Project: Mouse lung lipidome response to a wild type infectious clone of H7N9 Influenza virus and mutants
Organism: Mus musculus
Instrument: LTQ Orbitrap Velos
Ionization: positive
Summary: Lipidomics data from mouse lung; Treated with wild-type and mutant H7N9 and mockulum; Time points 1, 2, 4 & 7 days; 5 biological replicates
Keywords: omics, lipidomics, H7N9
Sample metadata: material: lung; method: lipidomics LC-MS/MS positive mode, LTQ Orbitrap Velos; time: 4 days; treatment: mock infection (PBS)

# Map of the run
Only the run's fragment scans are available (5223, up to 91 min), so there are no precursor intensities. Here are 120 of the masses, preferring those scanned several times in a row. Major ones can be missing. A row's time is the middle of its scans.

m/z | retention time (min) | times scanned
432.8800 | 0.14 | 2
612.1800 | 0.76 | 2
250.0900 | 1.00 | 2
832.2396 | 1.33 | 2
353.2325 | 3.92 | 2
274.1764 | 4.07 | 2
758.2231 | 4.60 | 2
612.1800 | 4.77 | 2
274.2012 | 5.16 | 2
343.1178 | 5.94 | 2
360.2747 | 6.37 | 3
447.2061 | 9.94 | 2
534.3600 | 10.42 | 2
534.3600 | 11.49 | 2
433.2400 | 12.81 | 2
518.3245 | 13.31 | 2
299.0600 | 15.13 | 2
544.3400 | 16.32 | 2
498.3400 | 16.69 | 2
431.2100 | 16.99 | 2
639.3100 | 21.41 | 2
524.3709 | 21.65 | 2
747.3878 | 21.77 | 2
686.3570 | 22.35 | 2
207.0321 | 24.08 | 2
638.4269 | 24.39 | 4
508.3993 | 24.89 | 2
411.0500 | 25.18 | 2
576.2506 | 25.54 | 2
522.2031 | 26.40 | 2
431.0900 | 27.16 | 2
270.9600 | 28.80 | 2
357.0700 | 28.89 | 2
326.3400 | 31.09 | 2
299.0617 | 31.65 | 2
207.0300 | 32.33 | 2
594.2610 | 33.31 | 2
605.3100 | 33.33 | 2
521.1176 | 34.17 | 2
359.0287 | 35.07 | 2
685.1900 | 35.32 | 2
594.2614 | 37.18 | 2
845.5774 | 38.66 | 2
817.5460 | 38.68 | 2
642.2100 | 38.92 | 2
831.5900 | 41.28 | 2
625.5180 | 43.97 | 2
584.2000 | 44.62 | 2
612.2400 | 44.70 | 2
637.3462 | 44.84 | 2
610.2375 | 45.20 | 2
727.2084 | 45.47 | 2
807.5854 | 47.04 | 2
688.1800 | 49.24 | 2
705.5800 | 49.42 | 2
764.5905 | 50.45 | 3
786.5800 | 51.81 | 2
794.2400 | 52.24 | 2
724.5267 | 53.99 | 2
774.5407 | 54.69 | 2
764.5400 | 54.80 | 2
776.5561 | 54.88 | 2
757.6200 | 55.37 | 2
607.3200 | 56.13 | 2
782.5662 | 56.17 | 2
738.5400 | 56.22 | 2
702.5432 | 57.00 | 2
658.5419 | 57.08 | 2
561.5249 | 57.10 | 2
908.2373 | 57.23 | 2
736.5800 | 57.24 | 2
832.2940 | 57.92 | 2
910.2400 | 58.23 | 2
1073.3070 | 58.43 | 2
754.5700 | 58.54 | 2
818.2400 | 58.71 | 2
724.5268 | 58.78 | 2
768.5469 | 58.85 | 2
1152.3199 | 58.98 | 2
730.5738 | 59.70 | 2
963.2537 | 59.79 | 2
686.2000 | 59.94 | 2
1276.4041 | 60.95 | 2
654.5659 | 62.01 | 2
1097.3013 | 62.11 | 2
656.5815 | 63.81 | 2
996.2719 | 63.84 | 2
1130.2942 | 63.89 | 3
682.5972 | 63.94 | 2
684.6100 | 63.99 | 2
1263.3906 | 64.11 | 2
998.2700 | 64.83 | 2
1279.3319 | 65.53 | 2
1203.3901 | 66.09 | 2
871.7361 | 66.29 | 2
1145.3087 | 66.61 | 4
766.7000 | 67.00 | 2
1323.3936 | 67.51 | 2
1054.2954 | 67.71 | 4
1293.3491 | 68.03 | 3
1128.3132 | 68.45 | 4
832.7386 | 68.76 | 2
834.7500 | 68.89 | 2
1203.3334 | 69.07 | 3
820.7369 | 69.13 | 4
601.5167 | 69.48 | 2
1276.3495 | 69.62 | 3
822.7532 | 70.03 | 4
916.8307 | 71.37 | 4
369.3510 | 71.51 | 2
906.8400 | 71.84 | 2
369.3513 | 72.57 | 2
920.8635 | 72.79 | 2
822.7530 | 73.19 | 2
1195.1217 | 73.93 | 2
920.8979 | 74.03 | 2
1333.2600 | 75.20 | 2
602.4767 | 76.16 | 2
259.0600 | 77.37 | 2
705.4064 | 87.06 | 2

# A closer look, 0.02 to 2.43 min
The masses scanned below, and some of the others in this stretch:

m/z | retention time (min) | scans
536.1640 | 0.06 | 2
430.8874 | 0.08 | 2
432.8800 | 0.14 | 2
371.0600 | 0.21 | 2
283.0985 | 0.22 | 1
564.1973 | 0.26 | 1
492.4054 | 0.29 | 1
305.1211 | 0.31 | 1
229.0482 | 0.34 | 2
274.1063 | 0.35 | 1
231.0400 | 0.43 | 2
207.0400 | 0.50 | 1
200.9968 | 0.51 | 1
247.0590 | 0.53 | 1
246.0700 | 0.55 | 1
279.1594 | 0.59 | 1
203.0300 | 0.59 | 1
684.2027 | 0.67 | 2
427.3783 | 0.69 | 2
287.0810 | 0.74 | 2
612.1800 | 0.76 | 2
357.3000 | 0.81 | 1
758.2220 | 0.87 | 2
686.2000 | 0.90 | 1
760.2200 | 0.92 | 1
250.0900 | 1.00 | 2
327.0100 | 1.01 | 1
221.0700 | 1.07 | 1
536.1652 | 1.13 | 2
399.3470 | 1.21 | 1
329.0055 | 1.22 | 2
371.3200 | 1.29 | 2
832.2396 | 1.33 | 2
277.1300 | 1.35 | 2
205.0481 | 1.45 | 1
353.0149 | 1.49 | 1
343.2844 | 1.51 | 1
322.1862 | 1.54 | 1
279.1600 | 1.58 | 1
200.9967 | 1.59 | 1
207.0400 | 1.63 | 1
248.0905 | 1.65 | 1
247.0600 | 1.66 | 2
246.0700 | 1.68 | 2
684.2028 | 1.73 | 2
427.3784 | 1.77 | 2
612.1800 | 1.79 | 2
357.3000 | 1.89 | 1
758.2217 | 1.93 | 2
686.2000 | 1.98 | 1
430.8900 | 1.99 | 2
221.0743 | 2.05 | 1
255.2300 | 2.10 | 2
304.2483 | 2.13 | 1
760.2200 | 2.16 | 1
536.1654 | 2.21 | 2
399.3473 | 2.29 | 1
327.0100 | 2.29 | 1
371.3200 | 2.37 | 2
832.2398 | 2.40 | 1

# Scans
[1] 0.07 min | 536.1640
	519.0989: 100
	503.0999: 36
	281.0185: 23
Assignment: Likely siloxane background ion. This scan alone may not settle the call.

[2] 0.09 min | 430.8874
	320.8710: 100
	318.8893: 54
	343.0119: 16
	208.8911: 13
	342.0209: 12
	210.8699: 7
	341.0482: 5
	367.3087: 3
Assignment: Likely inorganic or metal-containing ion.

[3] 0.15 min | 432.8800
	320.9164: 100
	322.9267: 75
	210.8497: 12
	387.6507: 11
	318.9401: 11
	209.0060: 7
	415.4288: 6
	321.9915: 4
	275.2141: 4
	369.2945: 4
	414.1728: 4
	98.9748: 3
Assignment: Best ion formula, uncertain: C15H7BrNaO5S2+.

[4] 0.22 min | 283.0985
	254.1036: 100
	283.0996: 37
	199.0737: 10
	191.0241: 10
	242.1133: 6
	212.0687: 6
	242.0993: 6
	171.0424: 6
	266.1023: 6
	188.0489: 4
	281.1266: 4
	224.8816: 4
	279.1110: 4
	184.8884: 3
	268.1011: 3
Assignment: Likely metal adduct ion.

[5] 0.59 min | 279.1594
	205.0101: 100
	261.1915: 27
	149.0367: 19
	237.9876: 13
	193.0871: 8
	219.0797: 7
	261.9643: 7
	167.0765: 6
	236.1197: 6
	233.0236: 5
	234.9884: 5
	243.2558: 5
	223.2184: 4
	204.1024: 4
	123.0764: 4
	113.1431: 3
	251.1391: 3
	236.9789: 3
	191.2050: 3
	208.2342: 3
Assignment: Best ion formula, uncertain: C16H23O4+. This scan alone may not settle the call. Much of the strong signal is not assigned to this ion.

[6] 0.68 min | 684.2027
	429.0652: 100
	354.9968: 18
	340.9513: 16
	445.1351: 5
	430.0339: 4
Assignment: Likely siloxane background ion. This scan alone may not settle the call.

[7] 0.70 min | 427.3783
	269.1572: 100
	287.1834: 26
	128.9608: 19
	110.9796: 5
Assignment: Composition C26H51O4+; not identified further. This scan alone may not settle the call. Much of the strong signal is not assigned to this ion.

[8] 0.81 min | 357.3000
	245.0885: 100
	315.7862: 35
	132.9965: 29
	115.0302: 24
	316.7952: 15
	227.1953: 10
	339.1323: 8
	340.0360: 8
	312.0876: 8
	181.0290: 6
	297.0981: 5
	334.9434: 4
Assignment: Best ion formula, uncertain: C21H41O4+. This scan alone may not settle the call. Much of the strong signal is not assigned to this ion.

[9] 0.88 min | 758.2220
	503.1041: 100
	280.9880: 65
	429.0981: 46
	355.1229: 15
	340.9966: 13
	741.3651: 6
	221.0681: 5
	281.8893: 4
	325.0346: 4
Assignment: Likely siloxane background ion. This scan alone may not settle the call.

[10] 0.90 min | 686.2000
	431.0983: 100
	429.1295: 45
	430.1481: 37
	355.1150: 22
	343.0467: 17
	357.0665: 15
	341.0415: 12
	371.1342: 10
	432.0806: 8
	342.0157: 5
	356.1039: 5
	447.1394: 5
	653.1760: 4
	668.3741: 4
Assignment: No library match. Candidate ion formulas, none certain: C38H33NNaO10+ 0.09.

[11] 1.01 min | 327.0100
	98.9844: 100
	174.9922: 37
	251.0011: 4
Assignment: Best ion formula, uncertain: C9H19Cl3O4P+.

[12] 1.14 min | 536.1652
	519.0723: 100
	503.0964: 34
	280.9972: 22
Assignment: Likely siloxane background ion. This scan alone may not settle the call.

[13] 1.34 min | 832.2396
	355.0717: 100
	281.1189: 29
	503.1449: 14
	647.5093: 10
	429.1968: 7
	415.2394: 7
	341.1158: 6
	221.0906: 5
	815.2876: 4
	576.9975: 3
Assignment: Likely siloxane background ion. This scan alone may not settle the call.

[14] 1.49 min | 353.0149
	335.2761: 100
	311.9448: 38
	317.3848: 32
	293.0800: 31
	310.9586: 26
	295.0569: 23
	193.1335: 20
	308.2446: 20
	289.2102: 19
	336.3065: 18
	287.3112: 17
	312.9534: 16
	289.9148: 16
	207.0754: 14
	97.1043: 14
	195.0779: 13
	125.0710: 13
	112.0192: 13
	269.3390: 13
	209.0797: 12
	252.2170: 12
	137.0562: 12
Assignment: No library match. No confident formula. Fragments with one fitting formula: 125.0710 C6H9N2O+.

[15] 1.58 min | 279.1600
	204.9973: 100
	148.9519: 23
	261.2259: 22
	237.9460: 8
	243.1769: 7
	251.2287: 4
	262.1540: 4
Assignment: Composition C16H23O4+; not identified further. This scan alone may not settle the call. Much of the strong signal is not assigned to this ion.

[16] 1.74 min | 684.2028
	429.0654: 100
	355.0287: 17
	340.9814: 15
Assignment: Likely siloxane background ion. This scan alone may not settle the call.

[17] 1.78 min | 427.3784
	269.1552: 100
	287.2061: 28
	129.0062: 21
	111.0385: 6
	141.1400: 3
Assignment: Composition C26H51O4+; not identified further. This scan alone may not settle the call. Much of the strong signal is not assigned to this ion.

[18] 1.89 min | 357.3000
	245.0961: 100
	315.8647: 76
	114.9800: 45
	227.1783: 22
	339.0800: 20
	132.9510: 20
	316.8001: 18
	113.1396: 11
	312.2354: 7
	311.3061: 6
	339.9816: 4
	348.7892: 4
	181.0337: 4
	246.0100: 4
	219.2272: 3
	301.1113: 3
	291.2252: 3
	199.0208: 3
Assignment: Best ion formula, uncertain: C21H41O4+. This scan alone may not settle the call. Much of the strong signal is not assigned to this ion.

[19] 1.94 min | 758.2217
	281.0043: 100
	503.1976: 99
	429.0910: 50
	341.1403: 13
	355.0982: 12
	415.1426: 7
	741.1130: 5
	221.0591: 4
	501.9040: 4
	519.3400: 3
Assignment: Likely siloxane background ion. This scan alone may not settle the call.

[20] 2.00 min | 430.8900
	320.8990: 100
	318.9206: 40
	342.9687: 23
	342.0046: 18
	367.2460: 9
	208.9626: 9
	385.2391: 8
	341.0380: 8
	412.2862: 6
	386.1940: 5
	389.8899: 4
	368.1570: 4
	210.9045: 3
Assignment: Likely inorganic or metal-containing ion. This scan alone may not settle the call.

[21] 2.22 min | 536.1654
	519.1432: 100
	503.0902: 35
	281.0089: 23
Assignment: Likely siloxane background ion. This scan alone may not settle the call.

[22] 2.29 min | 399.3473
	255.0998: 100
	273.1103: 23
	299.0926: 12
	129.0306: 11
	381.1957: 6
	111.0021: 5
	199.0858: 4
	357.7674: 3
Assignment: Best ion formula, uncertain: C24H47O4+. This scan alone may not settle the call. Much of the strong signal is not assigned to this ion.

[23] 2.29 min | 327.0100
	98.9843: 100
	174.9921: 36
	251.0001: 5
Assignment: Best ion formula, uncertain: C9H19Cl3O4P+.
Ranked candidates for C9H18Cl3O4P [M+H]+: Tris(2-chloropropyl) phosphate, CC(Cl)COP(=O)(OCC(C)Cl)OCC(C)Cl 39% | Tris(1-chloro-2-propyl)phosphate, CC(CCl)OP(=O)(OC(C)CCl)OC(C)CCl 17% | bis(1-chloropropan-2-yl) 2-chloropropyl phosphate, CC(Cl)COP(=O)(OC(C)CCl)OC(C)CCl 6% | 1-chloropropan-2-yl bis(2-chloropropyl) phosphate, CC(Cl)COP(=O)(OCC(C)Cl)OC(C)CCl 4% | Tris(3-chloropropyl) phosphate, O=P(OCCCCl)(OCCCCl)OCCCCl 4% | none of these 30%

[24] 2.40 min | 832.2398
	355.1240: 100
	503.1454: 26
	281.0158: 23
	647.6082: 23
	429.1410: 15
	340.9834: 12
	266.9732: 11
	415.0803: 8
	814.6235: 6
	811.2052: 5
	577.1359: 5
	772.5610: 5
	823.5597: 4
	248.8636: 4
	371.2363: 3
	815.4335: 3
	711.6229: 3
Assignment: Likely siloxane background ion. This scan alone may not settle the call.

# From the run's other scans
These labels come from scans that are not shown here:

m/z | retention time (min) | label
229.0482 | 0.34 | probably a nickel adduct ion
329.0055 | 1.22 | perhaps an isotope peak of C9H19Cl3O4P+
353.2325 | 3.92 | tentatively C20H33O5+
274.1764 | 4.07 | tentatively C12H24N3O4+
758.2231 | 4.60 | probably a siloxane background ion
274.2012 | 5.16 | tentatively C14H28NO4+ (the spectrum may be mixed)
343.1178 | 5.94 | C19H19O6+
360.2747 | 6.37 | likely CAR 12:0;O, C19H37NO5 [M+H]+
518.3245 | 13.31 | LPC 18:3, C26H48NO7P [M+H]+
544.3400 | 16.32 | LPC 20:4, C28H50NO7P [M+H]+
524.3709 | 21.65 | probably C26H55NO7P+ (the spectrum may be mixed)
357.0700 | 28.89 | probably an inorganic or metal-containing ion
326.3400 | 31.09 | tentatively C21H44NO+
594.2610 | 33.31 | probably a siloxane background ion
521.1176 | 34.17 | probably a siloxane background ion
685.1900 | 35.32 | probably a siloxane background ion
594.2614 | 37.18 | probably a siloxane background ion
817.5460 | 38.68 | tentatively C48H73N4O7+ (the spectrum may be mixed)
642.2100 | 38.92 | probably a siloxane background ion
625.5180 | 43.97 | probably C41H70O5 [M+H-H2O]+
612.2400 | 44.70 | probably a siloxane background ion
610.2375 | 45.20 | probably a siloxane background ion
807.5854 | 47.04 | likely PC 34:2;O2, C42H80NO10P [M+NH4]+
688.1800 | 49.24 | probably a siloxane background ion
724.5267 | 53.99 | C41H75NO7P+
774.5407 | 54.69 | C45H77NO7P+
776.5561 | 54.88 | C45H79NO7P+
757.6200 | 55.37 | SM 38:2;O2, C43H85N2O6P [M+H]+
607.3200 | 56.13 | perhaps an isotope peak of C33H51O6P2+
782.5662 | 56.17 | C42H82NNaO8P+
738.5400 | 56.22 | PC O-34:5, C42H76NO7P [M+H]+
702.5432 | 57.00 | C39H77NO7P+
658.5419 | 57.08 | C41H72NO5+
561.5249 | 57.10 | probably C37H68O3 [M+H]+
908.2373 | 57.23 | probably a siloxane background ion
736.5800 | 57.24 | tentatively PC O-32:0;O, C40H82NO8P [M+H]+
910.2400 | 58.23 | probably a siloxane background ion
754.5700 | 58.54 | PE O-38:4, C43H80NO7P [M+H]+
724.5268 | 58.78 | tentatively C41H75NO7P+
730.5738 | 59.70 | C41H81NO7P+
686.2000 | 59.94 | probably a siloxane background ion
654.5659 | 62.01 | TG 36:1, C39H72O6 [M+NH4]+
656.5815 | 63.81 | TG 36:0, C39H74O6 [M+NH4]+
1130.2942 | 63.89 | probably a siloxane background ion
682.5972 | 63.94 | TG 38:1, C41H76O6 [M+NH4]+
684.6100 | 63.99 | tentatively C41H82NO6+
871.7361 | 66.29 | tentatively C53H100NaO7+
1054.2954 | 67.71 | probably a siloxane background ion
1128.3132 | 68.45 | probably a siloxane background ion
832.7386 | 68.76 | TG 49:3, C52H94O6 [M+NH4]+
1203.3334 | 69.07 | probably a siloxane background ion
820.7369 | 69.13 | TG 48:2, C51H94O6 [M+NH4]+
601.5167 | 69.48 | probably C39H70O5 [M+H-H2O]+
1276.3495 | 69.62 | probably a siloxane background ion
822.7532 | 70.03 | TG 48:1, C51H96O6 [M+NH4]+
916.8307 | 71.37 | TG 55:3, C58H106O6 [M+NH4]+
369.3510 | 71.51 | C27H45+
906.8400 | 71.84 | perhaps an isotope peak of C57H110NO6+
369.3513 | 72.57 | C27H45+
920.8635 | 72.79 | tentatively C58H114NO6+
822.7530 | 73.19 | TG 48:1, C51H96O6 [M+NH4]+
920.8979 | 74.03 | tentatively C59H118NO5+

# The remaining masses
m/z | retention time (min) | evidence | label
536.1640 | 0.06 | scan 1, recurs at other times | probably a siloxane background ion (perhaps background, or a peak's tail)
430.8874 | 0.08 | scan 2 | probably an inorganic or metal-containing ion
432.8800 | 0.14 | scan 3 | tentatively C15H7BrNaO5S2+
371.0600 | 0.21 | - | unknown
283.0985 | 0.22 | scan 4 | probably a metal adduct ion
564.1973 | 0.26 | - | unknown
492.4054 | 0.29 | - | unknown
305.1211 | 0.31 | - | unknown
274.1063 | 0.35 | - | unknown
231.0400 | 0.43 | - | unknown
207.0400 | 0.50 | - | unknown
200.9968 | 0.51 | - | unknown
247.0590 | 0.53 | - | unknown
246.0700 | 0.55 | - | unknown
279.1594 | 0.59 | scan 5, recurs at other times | tentatively C16H23O4+ (the spectrum may be mixed) (perhaps background, or a peak's tail)
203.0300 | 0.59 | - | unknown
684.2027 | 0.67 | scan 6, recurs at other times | probably a siloxane background ion (perhaps background, or a peak's tail)
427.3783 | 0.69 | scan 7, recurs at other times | probably C26H51O4+ (the spectrum may be mixed) (perhaps background, or a peak's tail)
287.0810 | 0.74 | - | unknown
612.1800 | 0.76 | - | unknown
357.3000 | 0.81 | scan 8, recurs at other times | tentatively C21H41O4+ (the spectrum may be mixed) (perhaps background, or a peak's tail)
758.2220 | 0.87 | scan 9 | probably a siloxane background ion
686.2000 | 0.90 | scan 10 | unknown
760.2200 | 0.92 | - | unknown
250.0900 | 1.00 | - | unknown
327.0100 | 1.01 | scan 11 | tentatively C9H19Cl3O4P+
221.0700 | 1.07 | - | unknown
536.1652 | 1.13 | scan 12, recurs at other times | probably a siloxane background ion (perhaps background, or a peak's tail)
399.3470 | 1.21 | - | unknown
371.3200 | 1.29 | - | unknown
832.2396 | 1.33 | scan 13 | probably a siloxane background ion
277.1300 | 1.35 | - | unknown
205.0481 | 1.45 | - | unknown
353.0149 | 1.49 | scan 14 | unknown
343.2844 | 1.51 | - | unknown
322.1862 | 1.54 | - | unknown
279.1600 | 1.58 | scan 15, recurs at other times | probably C16H23O4+ (the spectrum may be mixed) (perhaps background, or a peak's tail)
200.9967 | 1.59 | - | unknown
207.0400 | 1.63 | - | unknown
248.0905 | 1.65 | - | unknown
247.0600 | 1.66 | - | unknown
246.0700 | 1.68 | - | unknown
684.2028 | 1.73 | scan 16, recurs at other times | probably a siloxane background ion (perhaps background, or a peak's tail)
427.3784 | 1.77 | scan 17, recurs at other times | probably C26H51O4+ (the spectrum may be mixed) (perhaps background, or a peak's tail)
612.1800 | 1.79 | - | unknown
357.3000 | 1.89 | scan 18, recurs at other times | tentatively C21H41O4+ (the spectrum may be mixed) (perhaps background, or a peak's tail)
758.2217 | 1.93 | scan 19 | probably a siloxane background ion
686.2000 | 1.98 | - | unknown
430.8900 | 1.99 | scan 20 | probably an inorganic or metal-containing ion
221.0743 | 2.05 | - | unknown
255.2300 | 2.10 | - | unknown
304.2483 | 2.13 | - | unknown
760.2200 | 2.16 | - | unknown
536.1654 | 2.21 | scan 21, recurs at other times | probably a siloxane background ion (perhaps background, or a peak's tail)
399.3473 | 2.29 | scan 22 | tentatively C24H47O4+ (the spectrum may be mixed)
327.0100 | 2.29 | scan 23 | tentatively C9H19Cl3O4P+
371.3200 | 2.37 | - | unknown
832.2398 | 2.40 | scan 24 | probably a siloxane background ion
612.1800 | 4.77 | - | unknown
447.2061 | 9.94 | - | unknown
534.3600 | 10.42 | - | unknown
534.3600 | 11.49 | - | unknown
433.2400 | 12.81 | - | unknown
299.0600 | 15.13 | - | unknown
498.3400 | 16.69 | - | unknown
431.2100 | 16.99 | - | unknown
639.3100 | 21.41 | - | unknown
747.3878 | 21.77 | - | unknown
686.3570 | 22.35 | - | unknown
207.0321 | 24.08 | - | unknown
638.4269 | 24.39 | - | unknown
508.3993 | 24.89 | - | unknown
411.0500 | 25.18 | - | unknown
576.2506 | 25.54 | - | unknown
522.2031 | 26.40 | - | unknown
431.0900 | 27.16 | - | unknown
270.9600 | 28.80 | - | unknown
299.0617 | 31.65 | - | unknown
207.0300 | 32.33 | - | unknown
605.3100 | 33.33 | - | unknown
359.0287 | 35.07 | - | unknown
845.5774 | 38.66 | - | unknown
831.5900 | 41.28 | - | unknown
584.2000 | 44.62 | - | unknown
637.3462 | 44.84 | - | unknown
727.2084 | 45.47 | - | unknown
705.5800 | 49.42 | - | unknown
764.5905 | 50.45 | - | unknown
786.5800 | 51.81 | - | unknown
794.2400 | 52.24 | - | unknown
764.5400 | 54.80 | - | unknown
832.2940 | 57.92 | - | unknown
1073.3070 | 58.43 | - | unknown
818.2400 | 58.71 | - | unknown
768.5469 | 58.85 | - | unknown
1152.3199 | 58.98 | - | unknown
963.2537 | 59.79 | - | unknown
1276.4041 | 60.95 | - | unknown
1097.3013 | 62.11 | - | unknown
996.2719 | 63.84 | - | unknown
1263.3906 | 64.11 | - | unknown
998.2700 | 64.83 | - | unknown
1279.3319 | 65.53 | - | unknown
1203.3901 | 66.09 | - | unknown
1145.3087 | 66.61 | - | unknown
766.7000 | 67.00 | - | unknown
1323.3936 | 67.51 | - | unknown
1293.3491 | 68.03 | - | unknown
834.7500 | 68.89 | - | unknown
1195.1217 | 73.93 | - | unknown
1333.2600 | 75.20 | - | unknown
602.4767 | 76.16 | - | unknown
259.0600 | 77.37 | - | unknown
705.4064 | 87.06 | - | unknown